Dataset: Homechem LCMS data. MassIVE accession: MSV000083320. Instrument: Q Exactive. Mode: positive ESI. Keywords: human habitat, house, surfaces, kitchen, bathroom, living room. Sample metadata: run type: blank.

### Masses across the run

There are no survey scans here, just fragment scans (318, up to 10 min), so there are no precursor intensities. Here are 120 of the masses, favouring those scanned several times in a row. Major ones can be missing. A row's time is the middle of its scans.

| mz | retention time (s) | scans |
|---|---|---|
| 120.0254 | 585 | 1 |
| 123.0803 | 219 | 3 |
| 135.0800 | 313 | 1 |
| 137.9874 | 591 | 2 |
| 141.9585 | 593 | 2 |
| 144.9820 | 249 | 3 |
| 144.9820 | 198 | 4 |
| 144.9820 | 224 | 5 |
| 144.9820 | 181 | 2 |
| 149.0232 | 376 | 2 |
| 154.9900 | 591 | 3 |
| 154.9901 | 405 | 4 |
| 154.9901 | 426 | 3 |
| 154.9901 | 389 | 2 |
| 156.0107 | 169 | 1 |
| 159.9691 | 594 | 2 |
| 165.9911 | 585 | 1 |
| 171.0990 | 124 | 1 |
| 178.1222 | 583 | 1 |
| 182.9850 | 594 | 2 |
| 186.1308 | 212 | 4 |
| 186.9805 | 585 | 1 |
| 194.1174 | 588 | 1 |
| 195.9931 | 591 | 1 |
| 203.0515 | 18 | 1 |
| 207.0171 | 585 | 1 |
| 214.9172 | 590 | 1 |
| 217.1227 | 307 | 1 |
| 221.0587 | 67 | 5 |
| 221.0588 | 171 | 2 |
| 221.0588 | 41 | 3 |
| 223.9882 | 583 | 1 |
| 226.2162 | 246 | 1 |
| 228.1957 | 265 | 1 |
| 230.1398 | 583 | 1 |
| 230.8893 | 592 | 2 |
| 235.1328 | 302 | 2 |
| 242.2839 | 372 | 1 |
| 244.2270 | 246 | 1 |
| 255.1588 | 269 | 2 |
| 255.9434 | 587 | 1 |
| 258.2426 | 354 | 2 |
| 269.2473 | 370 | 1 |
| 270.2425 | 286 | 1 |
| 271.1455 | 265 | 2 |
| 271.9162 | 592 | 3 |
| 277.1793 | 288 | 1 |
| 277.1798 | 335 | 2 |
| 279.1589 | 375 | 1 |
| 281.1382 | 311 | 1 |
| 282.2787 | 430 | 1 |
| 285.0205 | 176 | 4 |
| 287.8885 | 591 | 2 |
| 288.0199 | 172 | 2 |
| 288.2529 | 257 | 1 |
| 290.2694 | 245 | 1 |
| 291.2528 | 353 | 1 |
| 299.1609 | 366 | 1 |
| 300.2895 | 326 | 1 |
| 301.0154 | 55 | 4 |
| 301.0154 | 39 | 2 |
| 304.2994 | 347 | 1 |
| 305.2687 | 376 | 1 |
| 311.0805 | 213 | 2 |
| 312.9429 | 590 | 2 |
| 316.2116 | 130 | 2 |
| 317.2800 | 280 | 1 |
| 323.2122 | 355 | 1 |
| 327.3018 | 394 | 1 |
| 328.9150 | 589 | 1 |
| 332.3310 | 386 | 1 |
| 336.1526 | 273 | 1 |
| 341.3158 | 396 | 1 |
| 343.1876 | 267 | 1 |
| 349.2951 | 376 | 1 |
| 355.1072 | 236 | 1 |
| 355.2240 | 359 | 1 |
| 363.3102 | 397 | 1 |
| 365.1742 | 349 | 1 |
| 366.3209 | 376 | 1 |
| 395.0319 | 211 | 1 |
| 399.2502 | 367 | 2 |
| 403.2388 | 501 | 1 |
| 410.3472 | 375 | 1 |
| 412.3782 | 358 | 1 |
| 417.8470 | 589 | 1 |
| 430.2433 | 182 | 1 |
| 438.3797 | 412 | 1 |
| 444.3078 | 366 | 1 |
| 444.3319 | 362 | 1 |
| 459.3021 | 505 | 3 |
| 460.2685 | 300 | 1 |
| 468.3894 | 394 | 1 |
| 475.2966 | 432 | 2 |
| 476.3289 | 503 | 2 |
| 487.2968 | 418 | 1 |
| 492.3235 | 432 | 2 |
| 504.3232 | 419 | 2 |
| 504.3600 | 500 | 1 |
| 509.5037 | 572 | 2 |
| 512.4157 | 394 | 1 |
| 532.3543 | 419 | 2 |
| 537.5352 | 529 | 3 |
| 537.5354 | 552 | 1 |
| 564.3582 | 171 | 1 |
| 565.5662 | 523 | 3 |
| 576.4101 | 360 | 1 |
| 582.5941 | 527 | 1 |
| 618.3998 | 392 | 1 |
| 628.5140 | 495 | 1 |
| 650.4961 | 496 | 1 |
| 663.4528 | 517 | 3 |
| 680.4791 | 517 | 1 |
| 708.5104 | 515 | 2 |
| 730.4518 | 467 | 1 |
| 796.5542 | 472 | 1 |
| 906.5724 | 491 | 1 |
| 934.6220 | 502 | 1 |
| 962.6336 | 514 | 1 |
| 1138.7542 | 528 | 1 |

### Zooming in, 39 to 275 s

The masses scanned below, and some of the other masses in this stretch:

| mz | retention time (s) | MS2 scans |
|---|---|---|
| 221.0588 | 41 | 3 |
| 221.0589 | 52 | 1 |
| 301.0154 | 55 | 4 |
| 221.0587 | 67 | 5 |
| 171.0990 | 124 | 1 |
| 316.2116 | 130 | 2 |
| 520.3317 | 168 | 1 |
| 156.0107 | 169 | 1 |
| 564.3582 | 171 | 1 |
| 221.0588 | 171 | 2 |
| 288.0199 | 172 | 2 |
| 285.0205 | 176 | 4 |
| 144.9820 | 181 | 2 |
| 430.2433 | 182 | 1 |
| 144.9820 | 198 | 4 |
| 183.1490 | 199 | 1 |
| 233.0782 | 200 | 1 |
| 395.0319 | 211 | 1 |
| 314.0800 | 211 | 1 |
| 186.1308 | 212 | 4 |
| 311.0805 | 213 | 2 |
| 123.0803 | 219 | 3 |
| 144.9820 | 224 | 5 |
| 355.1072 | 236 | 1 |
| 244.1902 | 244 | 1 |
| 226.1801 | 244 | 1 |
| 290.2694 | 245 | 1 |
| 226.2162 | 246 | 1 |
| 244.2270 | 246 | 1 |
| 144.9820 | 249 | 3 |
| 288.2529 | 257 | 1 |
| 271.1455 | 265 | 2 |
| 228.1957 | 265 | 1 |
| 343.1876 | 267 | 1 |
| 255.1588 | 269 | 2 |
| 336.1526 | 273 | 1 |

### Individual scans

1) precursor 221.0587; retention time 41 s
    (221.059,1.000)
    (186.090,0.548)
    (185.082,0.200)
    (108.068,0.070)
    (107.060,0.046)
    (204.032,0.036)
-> The ion is C10H10ClN4+. Confidence 1.00.
Fragment ions:
107.060 = C6H7N2+
108.068 = C6H8N2+•
185.082 = C10H9N4+
186.090 = C10H10N4+•
204.032 = C10H7ClN3+
221.059 = C10H10ClN4+ precursor

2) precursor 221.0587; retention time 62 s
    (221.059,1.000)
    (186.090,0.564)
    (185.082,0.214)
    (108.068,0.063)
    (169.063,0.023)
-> Likely formula C10H9ClN4 ([M+H]+, ion C10H10ClN4+). Confidence 0.98.
Ranked candidates for C10H9ClN4 [M+H]+:
4-N-(6-chloropyridazin-3-yl)benzene-1,4-diamine, Nc1ccc(Nc2ccc(Cl)nn2)cc1, p=0.29
4-N-(5-chloropyrimidin-2-yl)benzene-1,4-diamine, Nc1ccc(Nc2ncc(Cl)cn2)cc1, p=0.04
Nc1ccc(Nc2nccc(Cl)n2)cc1 (in silico), p=0.03
something else, p=0.64
Fragment ions:
108.068 = C6H8N2+•
185.082 = C10H9N4+
186.090 = C10H10N4+•
221.059 = C10H10ClN4+ precursor

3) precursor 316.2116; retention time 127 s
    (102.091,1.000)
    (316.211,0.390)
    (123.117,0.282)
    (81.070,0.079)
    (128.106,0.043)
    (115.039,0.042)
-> Likely formula C16H29NO5 ([M+H]+, ion C16H30NO5+). Confidence 0.90. Class: Fatty Acyls.
Ranked candidates for C16H29NO5 [M+H]+:
COC(=O)CCC(=O)OCCN1C(C)(C)CC(O)CC1(C)C, p=0.11
CC1(C)CC(OC(=O)CCCC(=O)O)CC(C)(C)N1CCO (in silico), p=0.03
COC(=O)CCC(=O)OC1CC(C)(C)N(CCO)C(C)(C)C1 (in silico), p=0.03
something else, p=0.83
Fragment ions:
81.070 = C6H9+
102.091 = C5H12NO+
115.039 = C5H7O3+
123.117 = C9H15+
128.106 = C7H14NO+
316.211 = C16H30NO5+ precursor

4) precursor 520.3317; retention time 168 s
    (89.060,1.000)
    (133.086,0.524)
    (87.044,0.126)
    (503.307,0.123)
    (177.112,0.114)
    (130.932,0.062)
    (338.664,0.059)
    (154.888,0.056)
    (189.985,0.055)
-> Putatively undecaethylene glycol (C22H46O12, [M+NH4]+): OCCOCCOCCOCCOCCOCCOCCOCCOCCOCCOCCO. (Organic oxygen compounds > Organooxygen compounds).
Fragment ions:
87.044 = C4H7O2+
89.060 = C4H9O2+ from *CCOCCO
133.086 = C6H13O3+ from *CCOCCOCCO
177.112 = C8H17O4+ from *CCOCCOCCOCCO

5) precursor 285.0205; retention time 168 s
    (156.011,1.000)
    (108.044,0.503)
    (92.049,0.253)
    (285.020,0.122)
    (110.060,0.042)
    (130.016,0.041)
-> [M+H]+ of Sulfachloropyridazine (C10H9ClN4O2S); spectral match. O=S(=O)(Nc1ccc(Cl)nn1)c1ccc(N)cc1 Isomers are not excluded. Class: Benzenoids / Benzene and substituted derivatives.
Fragment ions:
92.049 = C6H6N+ from *c1ccc(N)cc1
108.044 = C6H6NO+
110.060 = C6H8NO+
130.016 = C4H5ClN3+ from *Nc1ccc(Cl)nn1
156.011 = C6H6NO2S+ from *S(=O)(=O)c1ccc(N)cc1
285.020 = C10H10ClN4O2S+ precursor

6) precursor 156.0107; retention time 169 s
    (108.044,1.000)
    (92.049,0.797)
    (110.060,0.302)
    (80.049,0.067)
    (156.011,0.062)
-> Best structure, with high confidence: Sulfanilic acid, Nc1ccc(S(=O)(=O)O)cc1 (C6H7NO3S, [M+H-H2O]+). Confidence 0.96. Class: Benzene and substituted derivatives.
Ranked candidates for C6H7NO3S [M+H-H2O]+:
Sulfanilic acid, Nc1ccc(S(=O)(=O)O)cc1, p=0.96
something else, p=0.04
Fragment ions:
80.049 = C5H6N+
92.049 = C6H6N+ from *c1ccc(N)cc1
108.044 = C6H6NO+
156.011 = C6H6NO2S+ precursor

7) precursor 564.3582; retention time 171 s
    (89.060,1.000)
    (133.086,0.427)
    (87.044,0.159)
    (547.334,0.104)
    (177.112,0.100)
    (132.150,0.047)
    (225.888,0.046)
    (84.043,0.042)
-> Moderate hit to dodecaethylene glycol, C(COCCOCCOCCOCCOCCO)OCCOCCOCCOCCOCCOCCO; C24H50O13 as [M+NH4]+. The formula is firmer than the structure.
Fragment ions:
87.044 = C4H7O2+
89.060 = C4H9O2+
133.086 = C6H13O3+
177.112 = C8H17O4+

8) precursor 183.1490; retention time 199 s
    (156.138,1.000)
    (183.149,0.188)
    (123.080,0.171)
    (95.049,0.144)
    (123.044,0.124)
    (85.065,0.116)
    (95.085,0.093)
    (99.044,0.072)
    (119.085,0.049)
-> Best ion formula, uncertain: C10H19N2O+. Confidence 0.84.
Fragment ions:
85.065 = C5H9O+
95.049 = C6H7O+
95.085 = C7H11+
119.085 = C9H11+
123.080 = C8H11O+
156.138 = C9H18NO+
183.149 = C10H19N2O+ precursor

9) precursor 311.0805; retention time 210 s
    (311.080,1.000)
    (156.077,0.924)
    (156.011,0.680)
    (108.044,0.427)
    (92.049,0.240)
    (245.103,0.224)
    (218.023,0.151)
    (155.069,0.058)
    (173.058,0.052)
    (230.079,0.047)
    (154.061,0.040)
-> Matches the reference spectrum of Sulfadimethoxine. Formula C12H14N4O4S, ion [M+H]+, structure COc1cc(NS(=O)(=O)c2ccc(N)cc2)nc(OC)n1. The isomer Sulfadoxine (COc1ncnc(NS(=O)(=O)c2ccc(N)cc2)c1OC) fits about as well. Belongs to Benzenoids > Benzene and substituted derivatives.
Fragment ions:
92.049 = C6H6N+
108.044 = C6H6NO+
154.061 = C6H8N3O2+
156.011 = C6H6NO2S+
156.077 = C6H10N3O2+
218.023 = C6H8N3O4S+
245.103 = C12H13N4O2+
311.080 = C12H15N4O4S+ precursor

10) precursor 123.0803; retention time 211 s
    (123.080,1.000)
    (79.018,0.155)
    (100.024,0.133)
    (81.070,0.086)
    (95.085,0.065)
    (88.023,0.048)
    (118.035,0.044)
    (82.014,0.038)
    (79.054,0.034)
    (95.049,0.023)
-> Likely formula C8H10O ([M+H]+, ion C8H11O+). Confidence 0.98.
Ranked candidates for C8H10O [M+H]+:
4-Ethylphenol, CCc1ccc(O)cc1, p=0.10
1-Phenylethanol, CC(O)c1ccccc1, p=0.05
2-Methylbenzyl alcohol, Cc1ccccc1CO, p=0.04
2,6-Xylenol, Cc1cccc(C)c1O, p=0.03
something else, p=0.78
Fragment ions:
79.018 = C5H3O+
79.054 = C6H7+
81.070 = C6H9+
95.049 = C6H7O+
95.085 = C7H11+
123.080 = C8H11O+ precursor

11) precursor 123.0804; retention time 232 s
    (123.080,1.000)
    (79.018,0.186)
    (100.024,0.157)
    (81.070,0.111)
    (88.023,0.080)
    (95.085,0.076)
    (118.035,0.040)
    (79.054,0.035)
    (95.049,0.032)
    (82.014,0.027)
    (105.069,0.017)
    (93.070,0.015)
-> Likely formula C8H10O ([M+H]+, ion C8H11O+). Confidence 0.99.
Ranked candidates for C8H10O [M+H]+:
4-Ethylphenol, CCc1ccc(O)cc1, p=0.10
1-Phenylethanol, CC(O)c1ccccc1, p=0.05
2-Methylbenzyl alcohol, Cc1ccccc1CO, p=0.04
2,6-Xylenol, Cc1cccc(C)c1O, p=0.03
something else, p=0.78
Fragment ions:
79.018 = C5H3O+
79.054 = C6H7+
81.070 = C6H9+
93.070 = C7H9+
95.049 = C6H7O+
95.085 = C7H11+
105.069 = C8H9+
123.080 = C8H11O+ precursor

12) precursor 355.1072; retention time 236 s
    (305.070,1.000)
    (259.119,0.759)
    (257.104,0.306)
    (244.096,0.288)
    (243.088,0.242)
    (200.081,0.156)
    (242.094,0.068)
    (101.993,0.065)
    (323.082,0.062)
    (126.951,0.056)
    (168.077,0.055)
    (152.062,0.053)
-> Likely formula C14H18N4O5S ([M+H]+, ion C14H19N4O5S+). Confidence 0.95.
Fragment ions:
168.077 = C7H10N3O2+
200.081 = C11H10N3O+
243.088 = C12H11N4O2+
244.096 = C12H12N4O2+•
257.104 = C13H13N4O2+
259.119 = C13H15N4O2+
305.070 = C13H13N4O3S+

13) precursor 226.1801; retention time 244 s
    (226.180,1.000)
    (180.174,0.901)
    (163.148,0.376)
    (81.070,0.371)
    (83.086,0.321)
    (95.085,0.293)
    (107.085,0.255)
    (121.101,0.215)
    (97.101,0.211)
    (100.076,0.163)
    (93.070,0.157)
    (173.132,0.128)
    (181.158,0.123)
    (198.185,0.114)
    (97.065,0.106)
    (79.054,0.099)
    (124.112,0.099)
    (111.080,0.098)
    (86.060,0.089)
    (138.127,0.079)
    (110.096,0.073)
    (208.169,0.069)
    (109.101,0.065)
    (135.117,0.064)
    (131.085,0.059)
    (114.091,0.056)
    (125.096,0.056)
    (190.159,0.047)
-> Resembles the [M+H-H2O]+ spectrum of Brassylic acid (O=C(O)CCCCCCCCCCCC(=O)O, m/z 227.1642); the precursor differs by +HN -O. Ion formula C13H24NO2+. Probably O replaced by NH (such as acid to amide); the site is not known. The formula is firmer than the structure.
Fragment ions:
79.054 = C6H7+
81.070 = C6H9+
83.086 = C6H11+
93.070 = C7H9+
95.085 = C7H11+
97.065 = C6H9O+
97.101 = C7H13+
100.076 = C5H10NO+
107.085 = C8H11+
109.101 = C8H13+
110.096 = C7H12N+
111.080 = C7H11O+
114.091 = C6H12NO+
121.101 = C9H13+
124.112 = C8H14N+
125.096 = C8H13O+
131.085 = C10H11+
135.117 = C10H15+
138.127 = C9H16N+
163.148 = C12H19+
173.132 = C13H17+
180.174 = C12H22N+
181.158 = C12H21O+
190.159 = C13H20N+
208.169 = C13H22NO+
226.180 = C13H24NO2+ precursor

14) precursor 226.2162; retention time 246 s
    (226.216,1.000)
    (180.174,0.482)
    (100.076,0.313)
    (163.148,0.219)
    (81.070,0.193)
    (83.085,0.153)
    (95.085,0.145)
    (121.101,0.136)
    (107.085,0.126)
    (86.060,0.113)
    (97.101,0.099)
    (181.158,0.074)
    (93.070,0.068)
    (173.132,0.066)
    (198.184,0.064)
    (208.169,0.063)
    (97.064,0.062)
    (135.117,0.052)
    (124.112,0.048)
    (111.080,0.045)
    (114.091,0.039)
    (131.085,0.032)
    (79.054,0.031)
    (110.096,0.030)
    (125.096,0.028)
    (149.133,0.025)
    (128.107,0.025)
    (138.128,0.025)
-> The ion is C14H28NO+. Confidence 0.99.
Fragment ions:
79.054 = C6H7+
81.070 = C6H9+
83.085 = C6H11+
86.060 = C4H8NO+
93.070 = C7H9+
95.085 = C7H11+
97.064 = C6H9O+
97.101 = C7H13+
100.076 = C5H10NO+
107.085 = C8H11+
110.096 = C7H12N+
111.080 = C7H11O+
114.091 = C6H12NO+
121.101 = C9H13+
124.112 = C8H14N+
125.096 = C8H13O+
128.107 = C7H14NO+
138.128 = C9H16N+
149.133 = C11H17+
163.148 = C12H19+
180.174 = C12H22N+
181.158 = C12H21O+
198.184 = C12H24NO+
226.216 = C14H28NO+ precursor

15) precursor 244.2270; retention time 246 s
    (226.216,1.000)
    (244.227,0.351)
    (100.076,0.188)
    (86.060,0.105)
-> Likely formula C14H29NO2 ([M+H]+, ion C14H30NO2+). Confidence 0.95.
Fragment ions:
86.060 = C4H8NO+
100.076 = C5H10NO+
226.216 = C14H28NO+
244.227 = C14H30NO2+ precursor

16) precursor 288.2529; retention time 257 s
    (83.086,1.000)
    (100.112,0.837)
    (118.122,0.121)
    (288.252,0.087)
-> Likely formula C16H33NO3 ([M+H]+, ion C16H34NO3+). Confidence 0.96. Class: Fatty Acyls.
Ranked candidates for C16H33NO3 [M+H]+:
NCCCCCCOC(=O)CCCCCCCCCO (in silico), p=0.08
O=C(CCCCCCCCCO)NCCCCCCO (in silico), p=0.03
something else, p=0.89
Fragment ions:
83.086 = C6H11+
100.112 = C6H14N+
118.122 = C6H16NO+
288.252 = C16H34NO3+ precursor

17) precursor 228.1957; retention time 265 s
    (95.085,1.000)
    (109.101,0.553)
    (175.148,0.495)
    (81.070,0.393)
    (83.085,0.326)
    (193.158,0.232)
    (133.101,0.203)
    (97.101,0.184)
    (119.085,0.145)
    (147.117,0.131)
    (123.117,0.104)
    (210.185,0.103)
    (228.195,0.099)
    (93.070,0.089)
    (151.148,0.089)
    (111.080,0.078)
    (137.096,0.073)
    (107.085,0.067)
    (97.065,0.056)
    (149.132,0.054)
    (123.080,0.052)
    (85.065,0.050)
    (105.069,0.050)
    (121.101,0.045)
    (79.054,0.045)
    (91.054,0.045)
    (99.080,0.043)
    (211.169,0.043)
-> The ion is C13H26NO2+. Confidence 1.00.
Fragment ions:
79.054 = C6H7+
81.070 = C6H9+
83.085 = C6H11+
85.065 = C5H9O+
91.054 = C7H7+
93.070 = C7H9+
95.085 = C7H11+
97.065 = C6H9O+
97.101 = C7H13+
99.080 = C6H11O+
105.069 = C8H9+
107.085 = C8H11+
109.101 = C8H13+
111.080 = C7H11O+
119.085 = C9H11+
121.101 = C9H13+
123.080 = C8H11O+
123.117 = C9H15+
133.101 = C10H13+
147.117 = C11H15+
149.132 = C11H17+
151.148 = C11H19+
175.148 = C13H19+
193.158 = C13H21O+
210.185 = C13H24NO+
211.169 = C13H23O2+
228.195 = C13H26NO2+ precursor

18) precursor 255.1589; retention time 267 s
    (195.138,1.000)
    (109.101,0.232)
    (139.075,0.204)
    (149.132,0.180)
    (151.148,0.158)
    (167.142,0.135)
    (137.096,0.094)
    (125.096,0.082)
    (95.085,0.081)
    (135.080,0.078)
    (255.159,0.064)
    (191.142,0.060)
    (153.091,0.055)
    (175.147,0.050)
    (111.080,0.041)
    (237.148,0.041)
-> The ion is C14H23O4+. Confidence 0.99.
Fragment ions:
95.085 = C7H11+
109.101 = C8H13+
111.080 = C7H11O+
125.096 = C8H13O+
135.080 = C9H11O+
137.096 = C9H13O+
139.075 = C8H11O2+
149.132 = C11H17+
151.148 = C11H19+
153.091 = C9H13O2+
167.142 = C11H19O+
175.147 = C13H19+
191.142 = C13H19O+
195.138 = C12H19O2+
237.148 = C14H21O3+
255.159 = C14H23O4+ precursor

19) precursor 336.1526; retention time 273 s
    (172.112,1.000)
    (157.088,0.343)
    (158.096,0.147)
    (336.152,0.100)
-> Likely formula C20H21N3S ([M+H]+, ion C20H22N3S+). Confidence 0.78.
Fragment ions:
157.088 = C11H11N+•
158.096 = C11H12N+
172.112 = C12H14N+
336.152 = C20H22N3S+ precursor

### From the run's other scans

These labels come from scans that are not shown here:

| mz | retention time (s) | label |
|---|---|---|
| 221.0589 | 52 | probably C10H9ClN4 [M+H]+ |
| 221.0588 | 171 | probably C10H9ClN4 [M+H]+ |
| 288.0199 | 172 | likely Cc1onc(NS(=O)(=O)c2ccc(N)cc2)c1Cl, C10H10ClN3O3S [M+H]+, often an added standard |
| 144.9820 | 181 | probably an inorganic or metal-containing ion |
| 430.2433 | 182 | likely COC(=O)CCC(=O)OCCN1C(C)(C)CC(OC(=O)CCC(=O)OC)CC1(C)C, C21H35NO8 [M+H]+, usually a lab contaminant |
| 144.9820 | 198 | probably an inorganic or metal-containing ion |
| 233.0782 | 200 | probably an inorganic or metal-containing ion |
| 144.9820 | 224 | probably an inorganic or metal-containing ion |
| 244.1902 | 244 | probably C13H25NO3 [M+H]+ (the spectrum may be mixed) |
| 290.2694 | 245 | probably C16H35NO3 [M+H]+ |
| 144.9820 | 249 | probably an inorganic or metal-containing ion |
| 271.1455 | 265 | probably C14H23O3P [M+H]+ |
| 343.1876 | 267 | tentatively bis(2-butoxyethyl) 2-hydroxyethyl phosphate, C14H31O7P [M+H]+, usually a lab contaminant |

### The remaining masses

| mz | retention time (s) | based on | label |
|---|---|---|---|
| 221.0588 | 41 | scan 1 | C10H10ClN4+ |
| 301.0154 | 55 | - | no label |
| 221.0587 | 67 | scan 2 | probably C10H9ClN4 [M+H]+ |
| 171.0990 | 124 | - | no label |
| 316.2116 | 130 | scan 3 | probably C16H29NO5 [M+H]+ |
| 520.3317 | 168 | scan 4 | putatively undecaethylene glycol, C22H46O12 [M+NH4]+, usually a lab contaminant |
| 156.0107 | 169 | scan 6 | Sulfanilic acid, C6H7NO3S [M+H-H2O]+, usually a lab contaminant |
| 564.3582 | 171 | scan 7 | tentatively dodecaethylene glycol or an isomer, C24H50O13 [M+NH4]+, usually a lab contaminant |
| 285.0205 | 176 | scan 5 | putatively Sulfachloropyridazine, C10H9ClN4O2S [M+H]+, often an added standard |
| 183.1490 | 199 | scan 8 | tentatively C10H19N2O+ |
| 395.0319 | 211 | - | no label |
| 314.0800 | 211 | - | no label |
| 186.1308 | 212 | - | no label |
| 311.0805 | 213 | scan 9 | putatively Sulfadimethoxine or an isomer, C12H14N4O4S [M+H]+, often an added standard |
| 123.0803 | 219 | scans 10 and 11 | probably C8H10O [M+H]+ |
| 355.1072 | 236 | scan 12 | probably C14H18N4O5S [M+H]+ |
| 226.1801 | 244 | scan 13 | C13H24NO2+ |
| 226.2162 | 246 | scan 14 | C14H28NO+ |
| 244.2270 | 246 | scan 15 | probably C14H29NO2 [M+H]+ |
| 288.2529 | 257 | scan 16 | probably C16H33NO3 [M+H]+ |
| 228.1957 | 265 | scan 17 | C13H26NO2+ |
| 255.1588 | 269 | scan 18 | C14H23O4+ |
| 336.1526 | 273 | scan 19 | probably C20H21N3S [M+H]+ |